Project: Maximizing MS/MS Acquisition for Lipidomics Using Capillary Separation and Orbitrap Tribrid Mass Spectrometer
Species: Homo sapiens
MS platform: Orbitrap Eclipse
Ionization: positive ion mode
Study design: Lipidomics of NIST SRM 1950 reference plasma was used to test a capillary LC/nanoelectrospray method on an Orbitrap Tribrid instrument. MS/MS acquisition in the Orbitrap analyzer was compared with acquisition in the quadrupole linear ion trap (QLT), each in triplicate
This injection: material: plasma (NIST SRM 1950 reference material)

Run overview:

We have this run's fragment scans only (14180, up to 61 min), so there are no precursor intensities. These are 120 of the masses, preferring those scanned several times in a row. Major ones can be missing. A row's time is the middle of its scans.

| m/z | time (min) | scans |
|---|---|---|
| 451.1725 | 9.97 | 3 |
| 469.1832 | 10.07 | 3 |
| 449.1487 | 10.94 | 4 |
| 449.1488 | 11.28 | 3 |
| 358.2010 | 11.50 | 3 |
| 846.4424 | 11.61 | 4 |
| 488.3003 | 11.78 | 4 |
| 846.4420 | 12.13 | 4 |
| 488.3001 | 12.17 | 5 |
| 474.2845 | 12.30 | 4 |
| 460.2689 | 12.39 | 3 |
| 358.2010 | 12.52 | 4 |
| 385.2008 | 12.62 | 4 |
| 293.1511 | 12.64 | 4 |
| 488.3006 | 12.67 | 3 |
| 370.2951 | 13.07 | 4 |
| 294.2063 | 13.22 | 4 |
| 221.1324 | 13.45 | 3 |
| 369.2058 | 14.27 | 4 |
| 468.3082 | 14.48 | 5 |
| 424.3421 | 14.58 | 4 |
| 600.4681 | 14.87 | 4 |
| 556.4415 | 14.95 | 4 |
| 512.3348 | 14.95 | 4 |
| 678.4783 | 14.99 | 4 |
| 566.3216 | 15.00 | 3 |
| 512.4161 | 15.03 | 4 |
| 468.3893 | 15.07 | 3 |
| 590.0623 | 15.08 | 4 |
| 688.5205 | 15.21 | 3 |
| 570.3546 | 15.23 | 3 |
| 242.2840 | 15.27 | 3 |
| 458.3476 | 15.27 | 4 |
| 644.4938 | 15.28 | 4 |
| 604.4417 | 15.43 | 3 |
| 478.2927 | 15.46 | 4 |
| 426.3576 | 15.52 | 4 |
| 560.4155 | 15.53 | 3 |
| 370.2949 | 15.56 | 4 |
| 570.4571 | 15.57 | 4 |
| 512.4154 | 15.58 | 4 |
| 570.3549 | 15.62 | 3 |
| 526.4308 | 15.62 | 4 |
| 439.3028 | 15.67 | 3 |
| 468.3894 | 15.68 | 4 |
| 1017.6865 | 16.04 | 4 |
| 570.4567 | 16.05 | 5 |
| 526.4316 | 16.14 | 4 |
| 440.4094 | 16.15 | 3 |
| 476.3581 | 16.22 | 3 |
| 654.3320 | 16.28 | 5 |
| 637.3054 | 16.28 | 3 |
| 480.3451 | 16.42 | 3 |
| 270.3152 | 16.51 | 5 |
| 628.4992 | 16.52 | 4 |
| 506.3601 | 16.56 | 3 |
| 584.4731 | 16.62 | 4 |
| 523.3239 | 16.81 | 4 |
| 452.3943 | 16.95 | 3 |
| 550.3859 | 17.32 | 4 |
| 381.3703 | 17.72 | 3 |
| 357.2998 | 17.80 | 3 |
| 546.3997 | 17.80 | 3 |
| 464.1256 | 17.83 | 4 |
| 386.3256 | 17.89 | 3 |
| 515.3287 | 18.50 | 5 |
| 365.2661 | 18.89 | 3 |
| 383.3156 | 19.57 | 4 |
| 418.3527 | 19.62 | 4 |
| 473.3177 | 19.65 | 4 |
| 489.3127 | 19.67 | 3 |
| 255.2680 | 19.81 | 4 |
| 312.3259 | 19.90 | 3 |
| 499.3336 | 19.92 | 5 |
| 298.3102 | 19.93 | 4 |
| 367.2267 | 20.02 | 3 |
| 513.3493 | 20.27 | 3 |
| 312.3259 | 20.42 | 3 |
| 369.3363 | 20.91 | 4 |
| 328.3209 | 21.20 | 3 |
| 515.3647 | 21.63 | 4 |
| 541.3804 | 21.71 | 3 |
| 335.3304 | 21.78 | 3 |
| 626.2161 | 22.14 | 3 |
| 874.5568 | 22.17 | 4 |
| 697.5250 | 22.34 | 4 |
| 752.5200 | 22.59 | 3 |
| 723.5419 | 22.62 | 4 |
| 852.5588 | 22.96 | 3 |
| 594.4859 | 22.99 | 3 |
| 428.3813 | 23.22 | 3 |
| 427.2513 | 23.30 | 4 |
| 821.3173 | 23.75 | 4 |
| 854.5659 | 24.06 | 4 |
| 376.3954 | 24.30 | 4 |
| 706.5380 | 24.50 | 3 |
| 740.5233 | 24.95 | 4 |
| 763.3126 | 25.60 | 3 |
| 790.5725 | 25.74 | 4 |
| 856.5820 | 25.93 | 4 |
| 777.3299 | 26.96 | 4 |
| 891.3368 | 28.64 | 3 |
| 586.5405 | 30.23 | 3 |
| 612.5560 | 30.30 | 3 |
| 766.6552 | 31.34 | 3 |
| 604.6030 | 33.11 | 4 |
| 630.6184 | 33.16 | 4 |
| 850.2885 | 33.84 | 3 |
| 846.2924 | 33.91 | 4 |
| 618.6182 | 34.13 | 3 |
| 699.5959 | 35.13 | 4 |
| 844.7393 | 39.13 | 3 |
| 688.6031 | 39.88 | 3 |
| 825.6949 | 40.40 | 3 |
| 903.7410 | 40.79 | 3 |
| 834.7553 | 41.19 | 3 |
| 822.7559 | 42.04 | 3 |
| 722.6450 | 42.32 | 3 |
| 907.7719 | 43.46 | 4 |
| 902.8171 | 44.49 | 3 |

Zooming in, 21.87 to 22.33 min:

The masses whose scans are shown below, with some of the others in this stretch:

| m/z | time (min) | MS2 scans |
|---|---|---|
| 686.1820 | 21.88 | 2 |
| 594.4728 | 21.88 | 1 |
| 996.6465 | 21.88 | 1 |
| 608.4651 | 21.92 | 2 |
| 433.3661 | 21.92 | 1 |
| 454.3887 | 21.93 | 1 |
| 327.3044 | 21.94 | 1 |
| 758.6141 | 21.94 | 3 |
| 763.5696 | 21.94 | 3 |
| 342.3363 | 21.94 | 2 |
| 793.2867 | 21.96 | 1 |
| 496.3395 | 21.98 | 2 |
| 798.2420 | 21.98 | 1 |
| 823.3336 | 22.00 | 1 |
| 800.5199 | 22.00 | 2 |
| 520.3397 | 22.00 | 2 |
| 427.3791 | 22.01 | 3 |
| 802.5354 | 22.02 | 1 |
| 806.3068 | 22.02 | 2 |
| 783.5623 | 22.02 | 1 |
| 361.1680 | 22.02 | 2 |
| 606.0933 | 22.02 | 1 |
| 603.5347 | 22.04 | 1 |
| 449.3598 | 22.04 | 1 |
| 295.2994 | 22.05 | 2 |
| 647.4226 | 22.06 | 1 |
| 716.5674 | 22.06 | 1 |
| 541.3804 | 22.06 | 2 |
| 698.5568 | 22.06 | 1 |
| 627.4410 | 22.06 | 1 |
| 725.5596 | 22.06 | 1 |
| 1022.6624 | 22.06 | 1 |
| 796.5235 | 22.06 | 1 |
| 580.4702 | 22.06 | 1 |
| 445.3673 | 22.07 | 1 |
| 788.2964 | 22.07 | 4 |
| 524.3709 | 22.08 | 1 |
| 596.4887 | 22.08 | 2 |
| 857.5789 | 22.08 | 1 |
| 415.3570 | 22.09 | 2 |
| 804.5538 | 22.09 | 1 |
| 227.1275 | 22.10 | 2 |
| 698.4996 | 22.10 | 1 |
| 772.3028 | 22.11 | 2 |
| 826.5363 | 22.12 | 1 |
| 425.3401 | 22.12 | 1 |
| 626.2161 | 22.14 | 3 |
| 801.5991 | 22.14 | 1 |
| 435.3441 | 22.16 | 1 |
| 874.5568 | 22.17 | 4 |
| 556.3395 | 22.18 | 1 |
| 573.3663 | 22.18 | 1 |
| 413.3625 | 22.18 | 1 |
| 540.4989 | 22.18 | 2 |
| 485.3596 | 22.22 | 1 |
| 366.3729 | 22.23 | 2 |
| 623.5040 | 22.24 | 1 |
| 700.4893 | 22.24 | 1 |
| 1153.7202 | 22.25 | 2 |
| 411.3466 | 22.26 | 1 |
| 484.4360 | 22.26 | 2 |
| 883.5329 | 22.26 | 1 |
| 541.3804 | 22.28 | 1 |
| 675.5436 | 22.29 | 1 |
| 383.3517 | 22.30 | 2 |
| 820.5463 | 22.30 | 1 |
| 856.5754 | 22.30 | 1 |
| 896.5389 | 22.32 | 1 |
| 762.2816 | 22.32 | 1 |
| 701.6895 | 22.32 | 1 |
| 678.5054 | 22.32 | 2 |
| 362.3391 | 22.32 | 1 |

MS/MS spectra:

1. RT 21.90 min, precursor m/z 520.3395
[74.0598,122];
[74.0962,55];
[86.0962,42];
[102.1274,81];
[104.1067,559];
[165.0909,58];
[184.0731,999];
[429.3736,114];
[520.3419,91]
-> Lipid: LPC 18:2 (C26H50NO7P, [M+H]+).

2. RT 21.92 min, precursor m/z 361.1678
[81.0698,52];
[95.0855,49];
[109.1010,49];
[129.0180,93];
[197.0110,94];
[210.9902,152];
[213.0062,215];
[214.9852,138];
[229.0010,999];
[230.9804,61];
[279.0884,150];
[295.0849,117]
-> Fragments with one fitting formula: 129.0180 C5H5O4+, 81.0698 C6H9+. No confident formula. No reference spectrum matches.

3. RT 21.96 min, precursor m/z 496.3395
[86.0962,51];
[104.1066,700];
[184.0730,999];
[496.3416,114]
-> LPC 16:0, C24H50NO7P, [M+H]+; lysophosphatidylcholine by its class-specific fragments. The spectrum gives chain length, not branching or attachment site.

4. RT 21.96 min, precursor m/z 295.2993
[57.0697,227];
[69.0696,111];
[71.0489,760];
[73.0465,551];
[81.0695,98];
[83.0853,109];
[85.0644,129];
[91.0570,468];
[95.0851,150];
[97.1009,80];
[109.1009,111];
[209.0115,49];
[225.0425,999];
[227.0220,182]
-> Fragments: 95.0851 C7H11+, 71.0489 C4H7O+, 57.0697 C4H9+. C20H39O+; most likely C20H38O as [M+H]+. No structure assigned. Much of the strong signal is not assigned to this ion.

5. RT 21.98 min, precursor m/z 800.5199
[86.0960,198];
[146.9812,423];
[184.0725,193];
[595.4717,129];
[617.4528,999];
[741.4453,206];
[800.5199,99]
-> Fragment formulas: 741.4453 C41H67NaO8P+, 146.9812 C2H5NaO4P+. C44H76NNaO8P+; most likely C44H76NO8P as [M+Na]+. No structure assigned. Confidence 0.92. Class: Glycerophospholipids.

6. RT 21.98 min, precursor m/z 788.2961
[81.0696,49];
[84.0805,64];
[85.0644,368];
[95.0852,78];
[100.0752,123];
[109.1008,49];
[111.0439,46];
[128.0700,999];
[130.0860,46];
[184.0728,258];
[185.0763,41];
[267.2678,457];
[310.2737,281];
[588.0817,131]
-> Fragments with one fitting formula: 128.0700 C6H10NO2+, 100.0752 C5H10NO+, 95.0852 C7H11+, 85.0644 C5H9O+, 84.0805 C5H10N+. No confident formula. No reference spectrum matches.

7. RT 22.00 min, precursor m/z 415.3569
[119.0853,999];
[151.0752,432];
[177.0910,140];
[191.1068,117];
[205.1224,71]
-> Fragment formulas: 205.1224 C13H17O2+, 191.1068 C12H15O2+, 177.0910 C11H13O2+, 151.0752 C9H11O2+, 119.0853 C9H11+. Ion formula C28H47O2+; adduct and structure open. Confidence 0.98.

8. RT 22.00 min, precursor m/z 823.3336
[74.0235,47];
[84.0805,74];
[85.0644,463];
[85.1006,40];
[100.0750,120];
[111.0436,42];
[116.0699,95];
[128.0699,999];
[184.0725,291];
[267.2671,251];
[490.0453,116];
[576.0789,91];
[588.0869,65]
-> Fragments with one fitting formula: 128.0699 C6H10NO2+, 116.0699 C5H10NO2+, 85.0644 C5H9O+, 84.0805 C5H10N+. No confident formula. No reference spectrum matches.

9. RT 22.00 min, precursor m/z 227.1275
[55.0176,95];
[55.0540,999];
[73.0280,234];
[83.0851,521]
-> Fragments: 83.0851 C6H11+, 73.0280 C3H5O2+, 55.0540 C4H7+, 55.0176 C3H3O+. C12H19O4+; most likely C12H18O4 as [M+H]+. No structure assigned. Confidence 0.98.
Ranked candidates for C12H18O4 [M+H]+:
1,6-Bis(acryloyloxy)hexane, C=CC(=O)OCCCCCCOC(=O)C=C (49%)
(3-methyl-5-prop-2-enoyloxypentyl) prop-2-enoate, C=CC(=O)OCCC(C)CCOC(=O)C=C (7%)
2-prop-2-enoyloxyhexyl prop-2-enoate, C=CC(=O)OCC(CCCC)OC(=O)C=C (4%)
5-prop-2-enoyloxyhexyl prop-2-enoate, C=CC(=O)OCCCCC(C)OC(=O)C=C (4%)
other (36%)

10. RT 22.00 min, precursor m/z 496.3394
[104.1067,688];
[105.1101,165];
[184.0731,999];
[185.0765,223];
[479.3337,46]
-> Level 3: LPC 16:0 | C24H50NO7P | [M+H]+.

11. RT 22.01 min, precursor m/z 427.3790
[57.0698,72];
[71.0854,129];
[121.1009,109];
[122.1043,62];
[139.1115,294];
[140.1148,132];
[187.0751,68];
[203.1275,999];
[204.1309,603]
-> C26H51O4+; most likely C26H50O4 as [M+H]+. No structure assigned. Confidence 0.99.

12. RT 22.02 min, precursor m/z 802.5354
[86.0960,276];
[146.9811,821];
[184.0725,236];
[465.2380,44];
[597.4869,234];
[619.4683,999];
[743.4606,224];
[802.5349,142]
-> Peaks explained: 597.4869 C39H65O4+, 146.9811 C2H5NaO4P+, 86.0960 C5H12N+. C44H78NNaO8P+; most likely C44H78NO8P as [M+Na]+. No structure assigned. Confidence 0.96.

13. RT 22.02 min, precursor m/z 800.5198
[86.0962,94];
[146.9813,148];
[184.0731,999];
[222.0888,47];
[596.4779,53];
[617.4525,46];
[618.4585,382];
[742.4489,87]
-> Ion formula C44H76NNaO8P+; adduct and structure open. Confidence 0.98.

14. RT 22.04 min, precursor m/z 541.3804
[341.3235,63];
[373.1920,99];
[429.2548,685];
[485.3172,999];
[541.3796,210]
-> Neutral losses: C4H8 to 485.3172. Assigned ions: 485.3172 C30H46O3P+, 429.2548 C26H38O3P+, 373.1920 C22H30O3P+. Best ion formula, uncertain: C34H54O3P+. Confidence 0.52.

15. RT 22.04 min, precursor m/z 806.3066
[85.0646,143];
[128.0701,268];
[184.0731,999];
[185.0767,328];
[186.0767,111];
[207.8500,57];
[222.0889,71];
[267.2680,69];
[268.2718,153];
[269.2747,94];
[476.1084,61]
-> Fragments with one fitting formula: 128.0701 C6H10NO2+, 85.0646 C5H9O+. No confident formula. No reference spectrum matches.

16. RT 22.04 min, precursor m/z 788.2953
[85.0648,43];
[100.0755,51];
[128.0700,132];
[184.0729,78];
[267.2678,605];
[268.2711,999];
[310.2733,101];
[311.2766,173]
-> Fragments with one fitting formula: 128.0700 C6H10NO2+, 100.0755 C5H10NO+. No confident formula. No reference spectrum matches.

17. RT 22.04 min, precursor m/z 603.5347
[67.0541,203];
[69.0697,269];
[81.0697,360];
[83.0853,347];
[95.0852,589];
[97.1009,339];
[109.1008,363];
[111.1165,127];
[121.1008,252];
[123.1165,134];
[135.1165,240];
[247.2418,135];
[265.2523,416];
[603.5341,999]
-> Peaks explained: 265.2523 C18H33O+, 109.1008 C8H13+, 97.1009 C7H13+, 95.0852 C7H11+, 83.0853 C6H11+, 81.0697 C6H9+. C39H71O4+; most likely C39H72O5 as [M+H-H2O]+. No structure assigned. Confidence 0.93. Class: Glycerolipids.

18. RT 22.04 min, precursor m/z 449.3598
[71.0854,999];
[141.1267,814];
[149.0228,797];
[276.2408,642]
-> C26H50NaO4+; most likely C26H50O4 as [M+Na]+. No structure assigned. This ion alone may not settle the call. Confidence 0.92.

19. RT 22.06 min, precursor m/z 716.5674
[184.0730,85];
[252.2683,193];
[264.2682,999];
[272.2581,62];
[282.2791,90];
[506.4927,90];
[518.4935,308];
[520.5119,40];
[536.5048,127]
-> Assigned ions: 282.2791 C18H36NO+, 264.2682 C18H34N+, 252.2683 C17H34N+. HexCer 34:1;O3, C40H77NO9, [M+H]+ (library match).

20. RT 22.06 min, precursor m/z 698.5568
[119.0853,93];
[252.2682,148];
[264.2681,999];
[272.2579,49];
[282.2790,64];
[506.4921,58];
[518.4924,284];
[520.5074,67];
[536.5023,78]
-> Appears at about the same time as scan 19, and the two masses fit one molecule, C40H77NO9, as [M+H]+ there and [M+H-H2O]+ here. Without that clue: Peaks explained: 518.4924 C34H64NO2+, 264.2681 C18H34N+, 252.2682 C17H34N+. Lipid: HexCer 18:1;O2/16:1 (C40H75NO8, [M+H]+).

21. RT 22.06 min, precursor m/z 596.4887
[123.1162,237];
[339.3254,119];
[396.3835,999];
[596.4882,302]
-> Ion formula C35H66NO6+; adduct and structure open. Confidence 0.93.

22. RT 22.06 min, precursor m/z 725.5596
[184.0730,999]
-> Probably SM 36:4;O2, C41H77N2O6P, as [M+H]+. Confidence 0.80.

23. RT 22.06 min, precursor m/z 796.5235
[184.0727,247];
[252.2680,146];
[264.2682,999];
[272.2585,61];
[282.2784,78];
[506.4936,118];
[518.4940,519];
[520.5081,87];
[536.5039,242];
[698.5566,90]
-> Peaks explained: 536.5039 C34H66NO3+, 264.2682 C18H34N+, 252.2680 C17H34N+. C40H78NO12S+; most likely C40H77NO12S as [M+H]+. No structure assigned. Confidence 0.95. Class: Sphingolipids.

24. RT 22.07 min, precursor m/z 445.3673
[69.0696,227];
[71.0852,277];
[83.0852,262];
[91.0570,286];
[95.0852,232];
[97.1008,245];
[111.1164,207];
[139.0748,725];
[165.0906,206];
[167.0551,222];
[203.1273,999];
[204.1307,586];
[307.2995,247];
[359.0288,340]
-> Fragments with one fitting formula: 97.1008 C7H13+, 95.0852 C7H11+, 83.0852 C6H11+, 71.0852 C5H11+, 69.0696 C5H9+. No confident formula. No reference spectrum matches.

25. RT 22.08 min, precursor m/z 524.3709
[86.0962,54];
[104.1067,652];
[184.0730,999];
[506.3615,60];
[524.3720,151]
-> [M+H]+ of LPC 18:0, C26H54NO7P (rule-based lipid annotation). The spectrum gives chain length, not branching or attachment site.

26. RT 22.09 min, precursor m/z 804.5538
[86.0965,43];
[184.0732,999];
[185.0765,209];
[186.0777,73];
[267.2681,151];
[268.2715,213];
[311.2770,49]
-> [M+H]+ of PC 38:7, C46H78NO8P (rule-based lipid annotation).

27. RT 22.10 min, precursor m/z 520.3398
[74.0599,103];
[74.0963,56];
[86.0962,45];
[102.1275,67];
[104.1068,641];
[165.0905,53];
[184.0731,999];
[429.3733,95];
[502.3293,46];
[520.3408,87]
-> Assigned product ions: 184.0731 C5H15NO4P+, 104.1068 C5H14NO+, 74.0599 C3H8NO+. Level 3: LPC 18:2 | C26H50NO7P | [M+H]+.

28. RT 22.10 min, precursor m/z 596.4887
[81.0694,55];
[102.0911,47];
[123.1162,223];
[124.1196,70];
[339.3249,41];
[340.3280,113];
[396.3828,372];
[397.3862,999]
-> Ion formula C35H66NO6+; adduct and structure open. This scan alone may not settle the call.

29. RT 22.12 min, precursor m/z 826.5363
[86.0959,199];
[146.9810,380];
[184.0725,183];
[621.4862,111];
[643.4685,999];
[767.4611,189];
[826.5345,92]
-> C46H78NNaO8P+; most likely C46H78NO8P as [M+Na]+. No structure assigned. Confidence 0.97.

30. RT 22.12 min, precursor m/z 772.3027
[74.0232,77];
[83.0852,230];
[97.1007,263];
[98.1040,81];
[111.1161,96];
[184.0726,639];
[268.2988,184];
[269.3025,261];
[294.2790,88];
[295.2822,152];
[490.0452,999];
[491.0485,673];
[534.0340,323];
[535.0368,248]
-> Fragments with one fitting formula: 111.1161 C8H15+, 97.1007 C7H13+, 83.0852 C6H11+, 74.0232 C2H4NO2+. No confident formula. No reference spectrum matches.

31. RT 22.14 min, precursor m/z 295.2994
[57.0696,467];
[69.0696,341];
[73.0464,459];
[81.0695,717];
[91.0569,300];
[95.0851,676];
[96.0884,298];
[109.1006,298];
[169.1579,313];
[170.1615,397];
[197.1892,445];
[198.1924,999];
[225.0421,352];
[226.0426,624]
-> C20H39O+; most likely C20H38O as [M+H]+. No structure assigned. Confidence 0.71.
Ranked candidates for C20H38O [M+H]+:
icos-11-en-3-one, CCCCCCCCC=CCCCCCCCC(=O)CC (21%)
other (79%)

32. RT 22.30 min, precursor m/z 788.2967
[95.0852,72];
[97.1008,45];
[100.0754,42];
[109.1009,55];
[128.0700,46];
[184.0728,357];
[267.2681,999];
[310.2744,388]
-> Fragments with one fitting formula: 109.1009 C8H13+, 95.0852 C7H11+. No confident formula. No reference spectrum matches.

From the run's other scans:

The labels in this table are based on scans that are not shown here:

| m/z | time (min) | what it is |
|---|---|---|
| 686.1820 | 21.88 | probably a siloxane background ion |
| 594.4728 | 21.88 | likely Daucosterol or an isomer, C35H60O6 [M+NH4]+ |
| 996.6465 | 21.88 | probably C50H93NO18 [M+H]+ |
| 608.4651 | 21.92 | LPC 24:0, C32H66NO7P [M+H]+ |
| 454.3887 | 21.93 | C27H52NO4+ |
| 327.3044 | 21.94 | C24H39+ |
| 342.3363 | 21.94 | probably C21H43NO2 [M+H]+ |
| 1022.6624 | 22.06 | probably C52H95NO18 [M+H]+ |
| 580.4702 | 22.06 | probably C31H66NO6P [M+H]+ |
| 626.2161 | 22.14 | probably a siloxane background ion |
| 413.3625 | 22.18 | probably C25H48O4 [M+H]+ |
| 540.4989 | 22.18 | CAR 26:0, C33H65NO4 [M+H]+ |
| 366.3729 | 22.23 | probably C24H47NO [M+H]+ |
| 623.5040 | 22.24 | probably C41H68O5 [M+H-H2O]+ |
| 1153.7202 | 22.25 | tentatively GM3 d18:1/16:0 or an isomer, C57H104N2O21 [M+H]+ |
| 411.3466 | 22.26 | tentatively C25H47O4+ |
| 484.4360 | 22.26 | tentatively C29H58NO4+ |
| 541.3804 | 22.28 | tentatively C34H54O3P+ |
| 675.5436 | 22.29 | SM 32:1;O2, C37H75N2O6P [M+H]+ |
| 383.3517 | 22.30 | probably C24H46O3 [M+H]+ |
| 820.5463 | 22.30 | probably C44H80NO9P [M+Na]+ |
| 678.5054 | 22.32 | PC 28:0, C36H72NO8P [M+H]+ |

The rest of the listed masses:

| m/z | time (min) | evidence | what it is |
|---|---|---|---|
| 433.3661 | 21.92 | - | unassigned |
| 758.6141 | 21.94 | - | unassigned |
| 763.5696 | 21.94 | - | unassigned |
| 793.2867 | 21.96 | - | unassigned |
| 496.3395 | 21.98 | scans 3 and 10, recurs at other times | LPC 16:0, C24H50NO7P [M+H]+ (perhaps background, or a peak's tail) |
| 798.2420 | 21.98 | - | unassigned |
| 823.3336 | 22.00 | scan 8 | unassigned |
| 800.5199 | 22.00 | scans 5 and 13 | probably C44H76NO8P [M+Na]+ |
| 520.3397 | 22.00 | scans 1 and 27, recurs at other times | LPC 18:2, C26H50NO7P [M+H]+ (perhaps background, or a peak's tail) |
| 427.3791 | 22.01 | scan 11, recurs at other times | probably C26H50O4 [M+H]+ (perhaps background, or a peak's tail) |
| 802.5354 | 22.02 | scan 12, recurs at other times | probably C44H78NO8P [M+Na]+ (perhaps background, or a peak's tail) |
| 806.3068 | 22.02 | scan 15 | unassigned |
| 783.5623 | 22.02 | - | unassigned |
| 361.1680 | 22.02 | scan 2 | unassigned |
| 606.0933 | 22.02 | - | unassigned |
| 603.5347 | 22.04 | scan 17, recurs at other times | probably C39H72O5 [M+H-H2O]+ (perhaps background, or a peak's tail) |
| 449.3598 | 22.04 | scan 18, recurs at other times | probably C26H50O4 [M+Na]+ (perhaps background, or a peak's tail) |
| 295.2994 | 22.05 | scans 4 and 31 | probably C20H38O [M+H]+ (the spectrum may be mixed) |
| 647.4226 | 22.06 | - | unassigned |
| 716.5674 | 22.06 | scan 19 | putatively HexCer 34:1;O3, C40H77NO9 [M+H]+ |
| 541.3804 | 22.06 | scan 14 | tentatively C34H54O3P+ |
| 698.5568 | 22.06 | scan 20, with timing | HexCer 18:1;O2/16:1, C40H75NO8 [M+H]+, though it may just be [M+H-H2O]+ of the molecule that gives 716.5674 (putatively HexCer 34:1;O3) |
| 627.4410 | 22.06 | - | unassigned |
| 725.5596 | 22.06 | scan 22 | likely SM 36:4;O2, C41H77N2O6P [M+H]+ |
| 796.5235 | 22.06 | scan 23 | probably C40H77NO12S [M+H]+ |
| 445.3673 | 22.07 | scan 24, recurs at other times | unassigned (perhaps background, or a peak's tail) |
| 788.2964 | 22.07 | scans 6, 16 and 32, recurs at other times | unassigned (perhaps background, or a peak's tail) |
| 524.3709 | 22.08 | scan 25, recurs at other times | LPC 18:0, C26H54NO7P [M+H]+ (perhaps background, or a peak's tail) |
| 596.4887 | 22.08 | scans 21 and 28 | C35H66NO6+ |
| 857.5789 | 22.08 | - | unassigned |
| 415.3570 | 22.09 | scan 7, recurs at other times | C28H47O2+ (perhaps background, or a peak's tail) |
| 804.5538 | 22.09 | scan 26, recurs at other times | PC 38:7, C46H78NO8P [M+H]+ (perhaps background, or a peak's tail) |
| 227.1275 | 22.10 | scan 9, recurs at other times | probably C12H18O4 [M+H]+ (perhaps background, or a peak's tail) |
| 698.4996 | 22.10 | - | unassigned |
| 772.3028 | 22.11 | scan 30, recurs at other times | unassigned (perhaps background, or a peak's tail) |
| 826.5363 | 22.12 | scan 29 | probably C46H78NO8P [M+Na]+ |
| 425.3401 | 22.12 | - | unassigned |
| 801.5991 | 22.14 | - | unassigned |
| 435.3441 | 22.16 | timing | probably [M+Na]+ of the molecule that gives 413.3625 (C25H48O4) |
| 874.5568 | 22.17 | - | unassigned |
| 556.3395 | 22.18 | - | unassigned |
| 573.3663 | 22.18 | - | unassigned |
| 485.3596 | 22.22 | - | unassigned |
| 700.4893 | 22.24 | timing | probably [M+Na]+ of the molecule that gives 678.5054 (PC 28:0) |
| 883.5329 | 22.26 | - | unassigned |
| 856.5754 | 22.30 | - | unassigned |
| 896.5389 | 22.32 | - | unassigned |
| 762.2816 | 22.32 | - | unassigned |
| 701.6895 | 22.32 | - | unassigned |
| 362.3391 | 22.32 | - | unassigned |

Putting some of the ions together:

- At 22.18 min, 2 masses probably come from one molecule, C25H48O4: 413.3625 [M+H]+ and 435.3441 [M+Na]+.
- At 22.32 min, 2 masses probably come from one molecule, PC 28:0 (C36H72NO8P): 678.5054 [M+H]+ and 700.4893 [M+Na]+.